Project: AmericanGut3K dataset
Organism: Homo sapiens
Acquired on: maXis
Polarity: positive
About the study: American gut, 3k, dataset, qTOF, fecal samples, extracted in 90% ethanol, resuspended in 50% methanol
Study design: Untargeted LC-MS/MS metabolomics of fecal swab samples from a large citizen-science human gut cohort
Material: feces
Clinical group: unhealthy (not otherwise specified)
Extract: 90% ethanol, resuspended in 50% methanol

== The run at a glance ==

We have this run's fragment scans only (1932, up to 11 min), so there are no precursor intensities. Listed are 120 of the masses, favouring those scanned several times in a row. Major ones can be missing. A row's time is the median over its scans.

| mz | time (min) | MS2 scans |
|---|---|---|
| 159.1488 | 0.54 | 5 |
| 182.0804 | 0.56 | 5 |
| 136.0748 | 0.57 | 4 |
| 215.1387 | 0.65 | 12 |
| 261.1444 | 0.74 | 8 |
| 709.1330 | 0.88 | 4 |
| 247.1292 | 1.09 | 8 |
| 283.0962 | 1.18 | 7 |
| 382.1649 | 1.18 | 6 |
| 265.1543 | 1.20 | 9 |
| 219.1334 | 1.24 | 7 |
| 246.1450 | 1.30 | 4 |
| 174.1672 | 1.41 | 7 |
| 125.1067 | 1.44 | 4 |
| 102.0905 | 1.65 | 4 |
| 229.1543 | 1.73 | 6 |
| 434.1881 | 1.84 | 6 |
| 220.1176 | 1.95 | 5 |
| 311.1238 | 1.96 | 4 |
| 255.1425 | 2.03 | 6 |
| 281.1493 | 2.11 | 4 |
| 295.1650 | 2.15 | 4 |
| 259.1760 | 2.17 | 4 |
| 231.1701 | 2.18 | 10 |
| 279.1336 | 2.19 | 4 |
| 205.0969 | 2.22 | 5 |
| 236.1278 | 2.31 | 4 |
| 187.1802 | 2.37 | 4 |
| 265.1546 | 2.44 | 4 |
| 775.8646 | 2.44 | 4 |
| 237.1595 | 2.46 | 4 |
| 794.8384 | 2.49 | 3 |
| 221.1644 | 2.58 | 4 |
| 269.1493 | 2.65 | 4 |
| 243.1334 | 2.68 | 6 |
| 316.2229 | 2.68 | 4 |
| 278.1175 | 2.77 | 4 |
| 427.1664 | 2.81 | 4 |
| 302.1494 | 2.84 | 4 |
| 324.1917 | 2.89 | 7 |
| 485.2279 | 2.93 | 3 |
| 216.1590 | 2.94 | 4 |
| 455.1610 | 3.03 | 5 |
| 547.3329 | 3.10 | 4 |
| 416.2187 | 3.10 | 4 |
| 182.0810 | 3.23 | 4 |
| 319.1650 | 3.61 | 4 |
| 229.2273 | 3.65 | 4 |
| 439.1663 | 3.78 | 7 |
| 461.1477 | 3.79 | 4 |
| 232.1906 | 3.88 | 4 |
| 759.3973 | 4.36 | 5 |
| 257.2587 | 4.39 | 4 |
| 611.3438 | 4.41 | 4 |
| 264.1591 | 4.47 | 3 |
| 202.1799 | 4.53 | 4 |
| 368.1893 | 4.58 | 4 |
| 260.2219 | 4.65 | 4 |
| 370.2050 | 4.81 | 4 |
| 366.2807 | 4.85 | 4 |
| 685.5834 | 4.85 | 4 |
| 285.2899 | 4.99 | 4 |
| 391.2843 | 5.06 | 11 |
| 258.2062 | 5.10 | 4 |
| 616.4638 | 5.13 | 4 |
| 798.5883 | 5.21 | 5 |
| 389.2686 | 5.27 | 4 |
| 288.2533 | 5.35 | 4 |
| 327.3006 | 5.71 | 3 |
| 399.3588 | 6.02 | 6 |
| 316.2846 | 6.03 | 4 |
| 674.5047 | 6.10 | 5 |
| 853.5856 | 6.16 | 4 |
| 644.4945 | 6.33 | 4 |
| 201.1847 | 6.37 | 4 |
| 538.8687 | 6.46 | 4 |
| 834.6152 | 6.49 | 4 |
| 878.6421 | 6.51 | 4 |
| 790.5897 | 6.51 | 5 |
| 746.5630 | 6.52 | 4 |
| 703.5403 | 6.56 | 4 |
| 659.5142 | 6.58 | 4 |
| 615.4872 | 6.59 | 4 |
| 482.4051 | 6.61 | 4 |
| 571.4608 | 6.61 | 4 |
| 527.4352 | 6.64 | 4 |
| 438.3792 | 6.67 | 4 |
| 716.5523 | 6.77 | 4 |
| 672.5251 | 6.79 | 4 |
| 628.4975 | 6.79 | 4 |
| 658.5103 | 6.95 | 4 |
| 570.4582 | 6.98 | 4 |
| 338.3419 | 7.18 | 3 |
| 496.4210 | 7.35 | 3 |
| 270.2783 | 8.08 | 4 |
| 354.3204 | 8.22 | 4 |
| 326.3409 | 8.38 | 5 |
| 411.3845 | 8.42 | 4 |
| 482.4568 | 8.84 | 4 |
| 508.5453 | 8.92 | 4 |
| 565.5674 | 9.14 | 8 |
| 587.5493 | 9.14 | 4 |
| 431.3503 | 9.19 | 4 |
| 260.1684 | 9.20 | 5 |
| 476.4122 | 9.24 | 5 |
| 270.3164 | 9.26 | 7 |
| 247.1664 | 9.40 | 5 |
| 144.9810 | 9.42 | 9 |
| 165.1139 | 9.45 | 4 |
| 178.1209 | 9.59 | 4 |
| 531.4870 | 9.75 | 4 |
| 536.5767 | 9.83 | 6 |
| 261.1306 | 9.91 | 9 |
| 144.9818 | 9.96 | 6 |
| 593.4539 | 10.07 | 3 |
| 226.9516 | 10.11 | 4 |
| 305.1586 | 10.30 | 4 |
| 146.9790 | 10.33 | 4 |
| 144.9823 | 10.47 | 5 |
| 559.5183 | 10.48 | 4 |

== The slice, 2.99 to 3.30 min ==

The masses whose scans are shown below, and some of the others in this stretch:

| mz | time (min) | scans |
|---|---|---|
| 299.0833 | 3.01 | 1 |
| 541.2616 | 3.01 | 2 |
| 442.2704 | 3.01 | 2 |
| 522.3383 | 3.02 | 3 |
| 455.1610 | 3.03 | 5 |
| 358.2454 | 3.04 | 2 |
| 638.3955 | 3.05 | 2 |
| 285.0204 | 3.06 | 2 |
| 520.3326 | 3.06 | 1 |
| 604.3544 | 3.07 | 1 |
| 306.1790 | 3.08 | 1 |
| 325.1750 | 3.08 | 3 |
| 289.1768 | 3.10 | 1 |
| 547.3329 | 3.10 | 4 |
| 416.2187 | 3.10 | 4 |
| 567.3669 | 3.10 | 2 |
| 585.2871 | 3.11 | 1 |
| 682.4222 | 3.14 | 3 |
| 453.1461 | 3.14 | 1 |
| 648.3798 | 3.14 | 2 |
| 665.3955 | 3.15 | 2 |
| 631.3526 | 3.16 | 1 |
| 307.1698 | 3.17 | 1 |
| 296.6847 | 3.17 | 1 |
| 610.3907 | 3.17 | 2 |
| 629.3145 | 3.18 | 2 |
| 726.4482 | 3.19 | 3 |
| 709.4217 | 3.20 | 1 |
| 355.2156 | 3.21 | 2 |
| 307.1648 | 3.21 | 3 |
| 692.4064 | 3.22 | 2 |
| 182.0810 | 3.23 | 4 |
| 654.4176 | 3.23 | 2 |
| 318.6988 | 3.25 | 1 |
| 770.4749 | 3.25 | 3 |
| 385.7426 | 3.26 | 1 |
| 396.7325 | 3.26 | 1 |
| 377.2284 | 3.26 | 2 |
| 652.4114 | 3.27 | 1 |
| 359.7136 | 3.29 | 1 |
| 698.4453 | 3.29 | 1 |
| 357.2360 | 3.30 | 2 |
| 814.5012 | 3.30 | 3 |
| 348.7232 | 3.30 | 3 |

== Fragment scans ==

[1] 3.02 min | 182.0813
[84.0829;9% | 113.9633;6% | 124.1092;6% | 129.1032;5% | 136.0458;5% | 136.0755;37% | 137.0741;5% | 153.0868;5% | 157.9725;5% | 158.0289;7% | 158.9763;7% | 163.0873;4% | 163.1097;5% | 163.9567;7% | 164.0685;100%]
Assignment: Precursor loses CH2O2 to 136.0755. C9H12NO3+; most likely C9H11NO3 as [M+H]+. No structure assigned.

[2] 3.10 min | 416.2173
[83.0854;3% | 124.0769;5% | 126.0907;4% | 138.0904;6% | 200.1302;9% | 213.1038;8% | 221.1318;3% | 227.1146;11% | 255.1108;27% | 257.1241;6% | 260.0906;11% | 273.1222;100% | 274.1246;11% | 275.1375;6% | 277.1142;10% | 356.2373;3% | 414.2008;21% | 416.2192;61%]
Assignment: Best ion formula, uncertain: C22H30N3O5+. Confidence 0.62.

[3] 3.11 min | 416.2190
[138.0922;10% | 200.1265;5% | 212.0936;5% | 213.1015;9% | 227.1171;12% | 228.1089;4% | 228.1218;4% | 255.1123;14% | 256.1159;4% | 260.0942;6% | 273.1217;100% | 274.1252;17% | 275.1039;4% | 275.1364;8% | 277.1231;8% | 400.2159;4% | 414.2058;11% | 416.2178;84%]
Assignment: Best ion formula, uncertain: C22H30N3O5+. Confidence 0.62.

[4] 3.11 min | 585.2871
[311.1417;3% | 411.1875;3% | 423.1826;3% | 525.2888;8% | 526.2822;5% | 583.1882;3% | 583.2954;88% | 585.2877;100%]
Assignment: Best ion formula, uncertain: C24H50KO13+. A better scan would help confirm this.

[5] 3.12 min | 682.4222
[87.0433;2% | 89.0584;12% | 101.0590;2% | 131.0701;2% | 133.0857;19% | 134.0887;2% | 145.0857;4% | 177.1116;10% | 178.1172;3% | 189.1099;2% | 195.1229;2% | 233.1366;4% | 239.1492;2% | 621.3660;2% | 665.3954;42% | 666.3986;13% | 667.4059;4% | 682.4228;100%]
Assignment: Precursor loses NH3 to 665.3954. C29H64NO16+; most likely C29H60O16 as [M+NH4]+. No structure assigned. Confidence 0.75.
Candidates for C29H60O16 [M+NH4]+, with the chance of each:
OCCOCCOCCOCCOCCOCCOCCOCC(O)COCCOCCOCCOCCOCCOCCO (in silico) 11%
not listed 89%

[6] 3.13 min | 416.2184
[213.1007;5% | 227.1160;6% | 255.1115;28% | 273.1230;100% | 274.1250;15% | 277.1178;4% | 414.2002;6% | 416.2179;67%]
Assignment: Best ion formula, uncertain: C22H30N3O5+. Confidence 0.62.

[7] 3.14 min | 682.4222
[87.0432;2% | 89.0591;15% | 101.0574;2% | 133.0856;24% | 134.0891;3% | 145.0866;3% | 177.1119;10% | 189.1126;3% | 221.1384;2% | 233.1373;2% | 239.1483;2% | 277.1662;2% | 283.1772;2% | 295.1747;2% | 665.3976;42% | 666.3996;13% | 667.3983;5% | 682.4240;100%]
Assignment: C29H64NO16+; most likely C29H60O16 as [M+NH4]+. No structure assigned.

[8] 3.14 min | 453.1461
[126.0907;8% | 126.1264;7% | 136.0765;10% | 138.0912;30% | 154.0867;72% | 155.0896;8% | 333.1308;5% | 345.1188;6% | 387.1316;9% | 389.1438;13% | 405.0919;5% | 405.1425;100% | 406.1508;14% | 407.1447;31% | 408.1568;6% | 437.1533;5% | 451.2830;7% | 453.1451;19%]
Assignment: Precursor loses CH4S to 405.1425. By mass alone: 154.0867 C8H12NO2+, 138.0912 C8H12NO+, 126.1264 C8H16N+.

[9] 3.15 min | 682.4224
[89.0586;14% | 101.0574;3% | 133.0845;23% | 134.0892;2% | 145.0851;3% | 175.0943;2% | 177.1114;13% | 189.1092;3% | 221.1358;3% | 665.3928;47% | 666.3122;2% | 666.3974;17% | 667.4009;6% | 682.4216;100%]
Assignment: Precursor loses NH3 to 665.3928. C29H64NO16+; most likely C29H60O16 as [M+NH4]+. No structure assigned. Confidence 0.75.
Candidates for C29H60O16 [M+NH4]+, with the chance of each:
OCCOCCOCCOCCOCCOCCOCCOCC(O)COCCOCCOCCOCCOCCOCCO (in silico) 11%
not listed 89%

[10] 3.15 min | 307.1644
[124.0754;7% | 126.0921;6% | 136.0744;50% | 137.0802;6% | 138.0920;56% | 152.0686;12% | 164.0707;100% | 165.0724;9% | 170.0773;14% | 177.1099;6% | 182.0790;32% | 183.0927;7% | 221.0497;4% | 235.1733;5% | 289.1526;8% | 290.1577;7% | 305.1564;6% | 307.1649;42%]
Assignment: Best ion formula, uncertain: C16H23N2O4+. A better scan would help confirm this. Confidence 0.82.

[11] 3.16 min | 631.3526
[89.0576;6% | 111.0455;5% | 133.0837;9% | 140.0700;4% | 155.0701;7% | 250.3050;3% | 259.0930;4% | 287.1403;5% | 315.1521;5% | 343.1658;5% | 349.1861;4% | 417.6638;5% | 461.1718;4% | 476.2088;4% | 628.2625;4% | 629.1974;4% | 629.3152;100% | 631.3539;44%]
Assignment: Best ion formula, uncertain: C28H55O15+. A better scan would help confirm this. Much of the strong signal is not assigned to this ion.

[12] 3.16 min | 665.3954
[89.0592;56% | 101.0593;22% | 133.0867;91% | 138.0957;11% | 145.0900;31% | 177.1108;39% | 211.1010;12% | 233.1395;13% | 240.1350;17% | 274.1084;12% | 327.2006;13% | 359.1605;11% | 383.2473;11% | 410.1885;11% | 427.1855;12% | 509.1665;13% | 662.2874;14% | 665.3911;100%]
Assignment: Elutes with scan 5, and together they fit one molecule, C29H60O16, as [M+NH4]+ there and [M+H]+ here. That would make the ion C29H61O16+.

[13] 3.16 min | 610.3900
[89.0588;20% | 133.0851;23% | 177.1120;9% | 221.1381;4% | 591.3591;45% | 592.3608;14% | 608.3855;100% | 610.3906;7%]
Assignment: [M+NH4]+ of C26H54O14; best candidate, uncertain: HO-PEG13-OH, OCCOCCOCCOCCOCCOCCOCCOCCOCCOCCOCCOCCOCCO. The selected precursor is its M+2 isotope peak. Confidence 0.70.

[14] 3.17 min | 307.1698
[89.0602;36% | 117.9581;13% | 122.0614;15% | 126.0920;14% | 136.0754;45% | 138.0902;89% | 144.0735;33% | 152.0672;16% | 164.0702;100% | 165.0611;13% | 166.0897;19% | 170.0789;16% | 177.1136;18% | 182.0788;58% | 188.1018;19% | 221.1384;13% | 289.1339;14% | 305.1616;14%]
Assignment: By mass alone: 89.0602 C4H9O2+. Possible markers: 89.0602 (polyethylene glycol unit).

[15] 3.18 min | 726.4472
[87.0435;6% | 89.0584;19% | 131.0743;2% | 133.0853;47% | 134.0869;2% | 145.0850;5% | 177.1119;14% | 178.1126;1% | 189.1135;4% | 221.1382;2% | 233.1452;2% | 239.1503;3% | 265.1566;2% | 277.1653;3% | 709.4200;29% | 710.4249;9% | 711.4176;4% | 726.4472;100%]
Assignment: Precursor loses NH3 to 709.4200. Best ion formula, uncertain: C31H68NO17+. A better scan would help confirm this. Confidence 0.71.

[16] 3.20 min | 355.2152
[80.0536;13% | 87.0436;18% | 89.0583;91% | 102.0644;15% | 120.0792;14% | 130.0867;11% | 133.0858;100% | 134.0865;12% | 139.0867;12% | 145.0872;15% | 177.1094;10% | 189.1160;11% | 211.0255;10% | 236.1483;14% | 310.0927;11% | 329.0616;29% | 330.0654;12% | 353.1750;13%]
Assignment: By mass alone: 139.0867 C7H11N2O+, 133.0858 C6H13O3+, 130.0867 C6H12NO2+, 87.0436 C4H7O2+. Possible markers: 133.0858 (polyethylene glycol unit).

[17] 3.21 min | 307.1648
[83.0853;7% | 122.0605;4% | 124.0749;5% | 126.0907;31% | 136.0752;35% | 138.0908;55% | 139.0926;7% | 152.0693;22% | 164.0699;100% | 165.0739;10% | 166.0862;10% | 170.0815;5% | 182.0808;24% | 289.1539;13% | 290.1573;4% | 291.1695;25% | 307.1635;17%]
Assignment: Ion formula C16H23N2O4+; adduct and structure open. Confidence 0.98.

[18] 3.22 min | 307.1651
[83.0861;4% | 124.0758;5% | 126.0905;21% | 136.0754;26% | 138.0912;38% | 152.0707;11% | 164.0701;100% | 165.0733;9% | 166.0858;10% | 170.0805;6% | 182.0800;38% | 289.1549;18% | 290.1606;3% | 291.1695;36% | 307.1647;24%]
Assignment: Ion formula C16H23N2O4+; adduct and structure open. Confidence 0.99.

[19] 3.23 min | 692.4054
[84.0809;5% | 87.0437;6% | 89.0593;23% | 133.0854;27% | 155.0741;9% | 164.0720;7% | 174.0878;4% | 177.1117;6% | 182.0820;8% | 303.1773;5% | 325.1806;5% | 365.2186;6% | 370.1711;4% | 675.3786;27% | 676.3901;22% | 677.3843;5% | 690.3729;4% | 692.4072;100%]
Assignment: Precursor loses NH3 to 675.3786. Ion formula C30H62NO16+; adduct and structure open. A better scan would help confirm this. Confidence 0.93.

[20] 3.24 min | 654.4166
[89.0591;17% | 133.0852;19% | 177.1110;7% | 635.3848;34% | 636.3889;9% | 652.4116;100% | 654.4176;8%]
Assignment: Likely HO-PEG14-OH, OCCOCCOCCOCCOCCOCCOCCOCCOCCOCCOCCOCCOCCOCCO (C28H58O15, [M+NH4]+). Confidence 0.79. Likely class: Organooxygen compounds. The selected precursor is its M+2 isotope peak.

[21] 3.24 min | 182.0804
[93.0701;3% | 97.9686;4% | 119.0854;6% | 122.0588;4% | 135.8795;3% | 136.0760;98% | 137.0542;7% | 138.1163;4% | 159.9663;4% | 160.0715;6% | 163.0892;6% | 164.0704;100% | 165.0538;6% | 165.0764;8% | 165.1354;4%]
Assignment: C9H12NO3+; most likely C9H11NO3 as [M+H]+. No structure assigned. Confidence 0.97.

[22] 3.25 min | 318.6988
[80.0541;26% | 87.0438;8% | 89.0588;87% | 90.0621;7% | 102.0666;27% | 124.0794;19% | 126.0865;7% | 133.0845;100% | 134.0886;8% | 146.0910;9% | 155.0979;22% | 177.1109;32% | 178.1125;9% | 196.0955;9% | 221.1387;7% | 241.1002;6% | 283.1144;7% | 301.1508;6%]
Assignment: By mass alone: 89.0588 C4H9O2+, 87.0438 C4H7O2+. Possible markers: 89.0588 (polyethylene glycol unit).

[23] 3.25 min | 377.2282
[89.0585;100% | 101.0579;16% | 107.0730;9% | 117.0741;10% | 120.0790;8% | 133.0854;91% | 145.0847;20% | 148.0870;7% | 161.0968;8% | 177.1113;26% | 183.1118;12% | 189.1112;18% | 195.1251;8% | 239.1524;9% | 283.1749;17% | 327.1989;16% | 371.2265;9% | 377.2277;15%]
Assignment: Best ion formula, uncertain: C17H33N2O7+. The call may need more than this one scan. Confidence 0.62.

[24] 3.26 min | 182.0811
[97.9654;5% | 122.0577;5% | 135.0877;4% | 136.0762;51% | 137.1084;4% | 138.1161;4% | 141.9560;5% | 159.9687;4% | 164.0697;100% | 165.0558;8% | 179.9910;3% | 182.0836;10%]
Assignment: Precursor loses H2O to 164.0697, CH2O2 to 136.0762. C9H12NO3+; most likely C9H11NO3 as [M+H]+. No structure assigned. A better scan would help confirm this. Confidence 0.82.

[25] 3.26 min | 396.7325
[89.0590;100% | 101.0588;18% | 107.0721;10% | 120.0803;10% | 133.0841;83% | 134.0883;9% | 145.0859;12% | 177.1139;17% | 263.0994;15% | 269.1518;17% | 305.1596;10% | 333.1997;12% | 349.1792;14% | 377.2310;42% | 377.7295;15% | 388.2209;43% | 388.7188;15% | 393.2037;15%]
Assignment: By mass alone: 145.0859 C7H13O3+, 120.0803 C8H10N+, 89.0590 C4H9O2+. Possible markers: 89.0590 (polyethylene glycol unit).

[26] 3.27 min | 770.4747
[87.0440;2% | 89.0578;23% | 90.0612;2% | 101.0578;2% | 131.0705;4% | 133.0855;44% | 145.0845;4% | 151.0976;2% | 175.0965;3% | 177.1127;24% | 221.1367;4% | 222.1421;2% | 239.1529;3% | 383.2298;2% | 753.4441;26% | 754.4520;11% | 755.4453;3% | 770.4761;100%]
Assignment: Precursor loses NH3 to 753.4441. Best ion formula, uncertain: C33H72NO18+. Confidence 0.58.

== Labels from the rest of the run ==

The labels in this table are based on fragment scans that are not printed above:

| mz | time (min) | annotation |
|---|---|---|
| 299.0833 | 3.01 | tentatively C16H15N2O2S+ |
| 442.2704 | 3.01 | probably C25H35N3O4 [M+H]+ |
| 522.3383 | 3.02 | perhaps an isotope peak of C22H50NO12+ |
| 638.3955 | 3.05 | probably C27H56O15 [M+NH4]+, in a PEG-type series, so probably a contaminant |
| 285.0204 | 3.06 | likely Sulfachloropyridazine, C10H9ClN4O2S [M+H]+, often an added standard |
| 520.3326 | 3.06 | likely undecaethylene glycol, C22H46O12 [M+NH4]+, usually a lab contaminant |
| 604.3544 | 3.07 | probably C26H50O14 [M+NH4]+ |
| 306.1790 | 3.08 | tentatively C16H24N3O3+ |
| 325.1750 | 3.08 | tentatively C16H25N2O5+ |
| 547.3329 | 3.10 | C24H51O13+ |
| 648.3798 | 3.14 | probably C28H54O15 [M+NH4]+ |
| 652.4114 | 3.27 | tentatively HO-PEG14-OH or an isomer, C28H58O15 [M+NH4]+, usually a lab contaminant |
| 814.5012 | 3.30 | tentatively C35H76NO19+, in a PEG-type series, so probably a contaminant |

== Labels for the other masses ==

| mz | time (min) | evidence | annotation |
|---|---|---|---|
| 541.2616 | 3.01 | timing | probably [M+K]+ of the molecule that gives 520.3326 (likely undecaethylene glycol), usually a lab contaminant |
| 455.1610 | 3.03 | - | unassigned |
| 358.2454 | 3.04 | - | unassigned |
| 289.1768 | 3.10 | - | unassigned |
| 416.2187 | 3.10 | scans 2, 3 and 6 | tentatively C22H30N3O5+ |
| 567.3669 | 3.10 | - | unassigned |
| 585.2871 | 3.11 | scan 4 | tentatively C24H50KO13+, in a PEG-type series, so probably a contaminant |
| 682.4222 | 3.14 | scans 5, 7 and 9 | probably C29H60O16 [M+NH4]+, in a PEG-type series, so probably a contaminant |
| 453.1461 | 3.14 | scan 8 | unassigned |
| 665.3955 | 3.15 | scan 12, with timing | probably [M+H]+ of the molecule that gives 682.4222 (C29H60O16), in a PEG-type series, so probably a contaminant |
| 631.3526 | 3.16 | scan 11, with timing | probably [M+H]+ of the molecule that gives 648.3798 (C28H54O15) |
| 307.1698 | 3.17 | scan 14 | unassigned |
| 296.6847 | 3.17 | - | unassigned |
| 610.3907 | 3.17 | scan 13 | perhaps an isotope peak of C26H58NO14+ |
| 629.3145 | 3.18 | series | likely an ethoxylated polymer, in a series 44.026 Da apart in neutral mass |
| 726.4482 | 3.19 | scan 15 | tentatively C31H68NO17+, in a PEG-type series, so probably a contaminant |
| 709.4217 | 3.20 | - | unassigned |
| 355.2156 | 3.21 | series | likely an ethoxylated polymer, in a series 44.026 Da apart in neutral mass |
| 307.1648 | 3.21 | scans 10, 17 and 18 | tentatively C16H23N2O4+ |
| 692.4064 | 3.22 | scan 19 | probably C30H62NO16+ |
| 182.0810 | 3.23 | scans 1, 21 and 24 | probably C9H11NO3 [M+H]+ |
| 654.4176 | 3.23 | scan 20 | perhaps an isotope peak of C28H62NO15+ |
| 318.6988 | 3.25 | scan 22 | unassigned |
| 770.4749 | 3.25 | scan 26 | tentatively C33H72NO18+, in a PEG-type series, so probably a contaminant |
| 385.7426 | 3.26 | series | likely an ethoxylated polymer, in a series 44.026 Da apart in neutral mass |
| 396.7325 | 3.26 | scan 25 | unassigned |
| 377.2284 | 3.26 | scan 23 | tentatively C17H33N2O7+ |
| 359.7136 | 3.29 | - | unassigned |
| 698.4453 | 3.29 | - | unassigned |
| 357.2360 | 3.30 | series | likely an ethoxylated polymer, in a series 44.026 Da apart in neutral mass |
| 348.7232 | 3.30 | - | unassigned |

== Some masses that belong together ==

- At 3.06 min, 2 masses probably come from one molecule, likely undecaethylene glycol (C22H46O12), usually a lab contaminant: 520.3326 [M+NH4]+ and 541.2616 [M+K]+.
- At 3.14 min, 2 masses probably come from one molecule, C29H60O16, in a PEG-type series, so probably a contaminant: 682.4222 [M+NH4]+ and 665.3955 [M+H]+.
- At 3.14 min, 2 masses probably come from one molecule, C28H54O15: 648.3798 [M+NH4]+ and 631.3526 [M+H]+.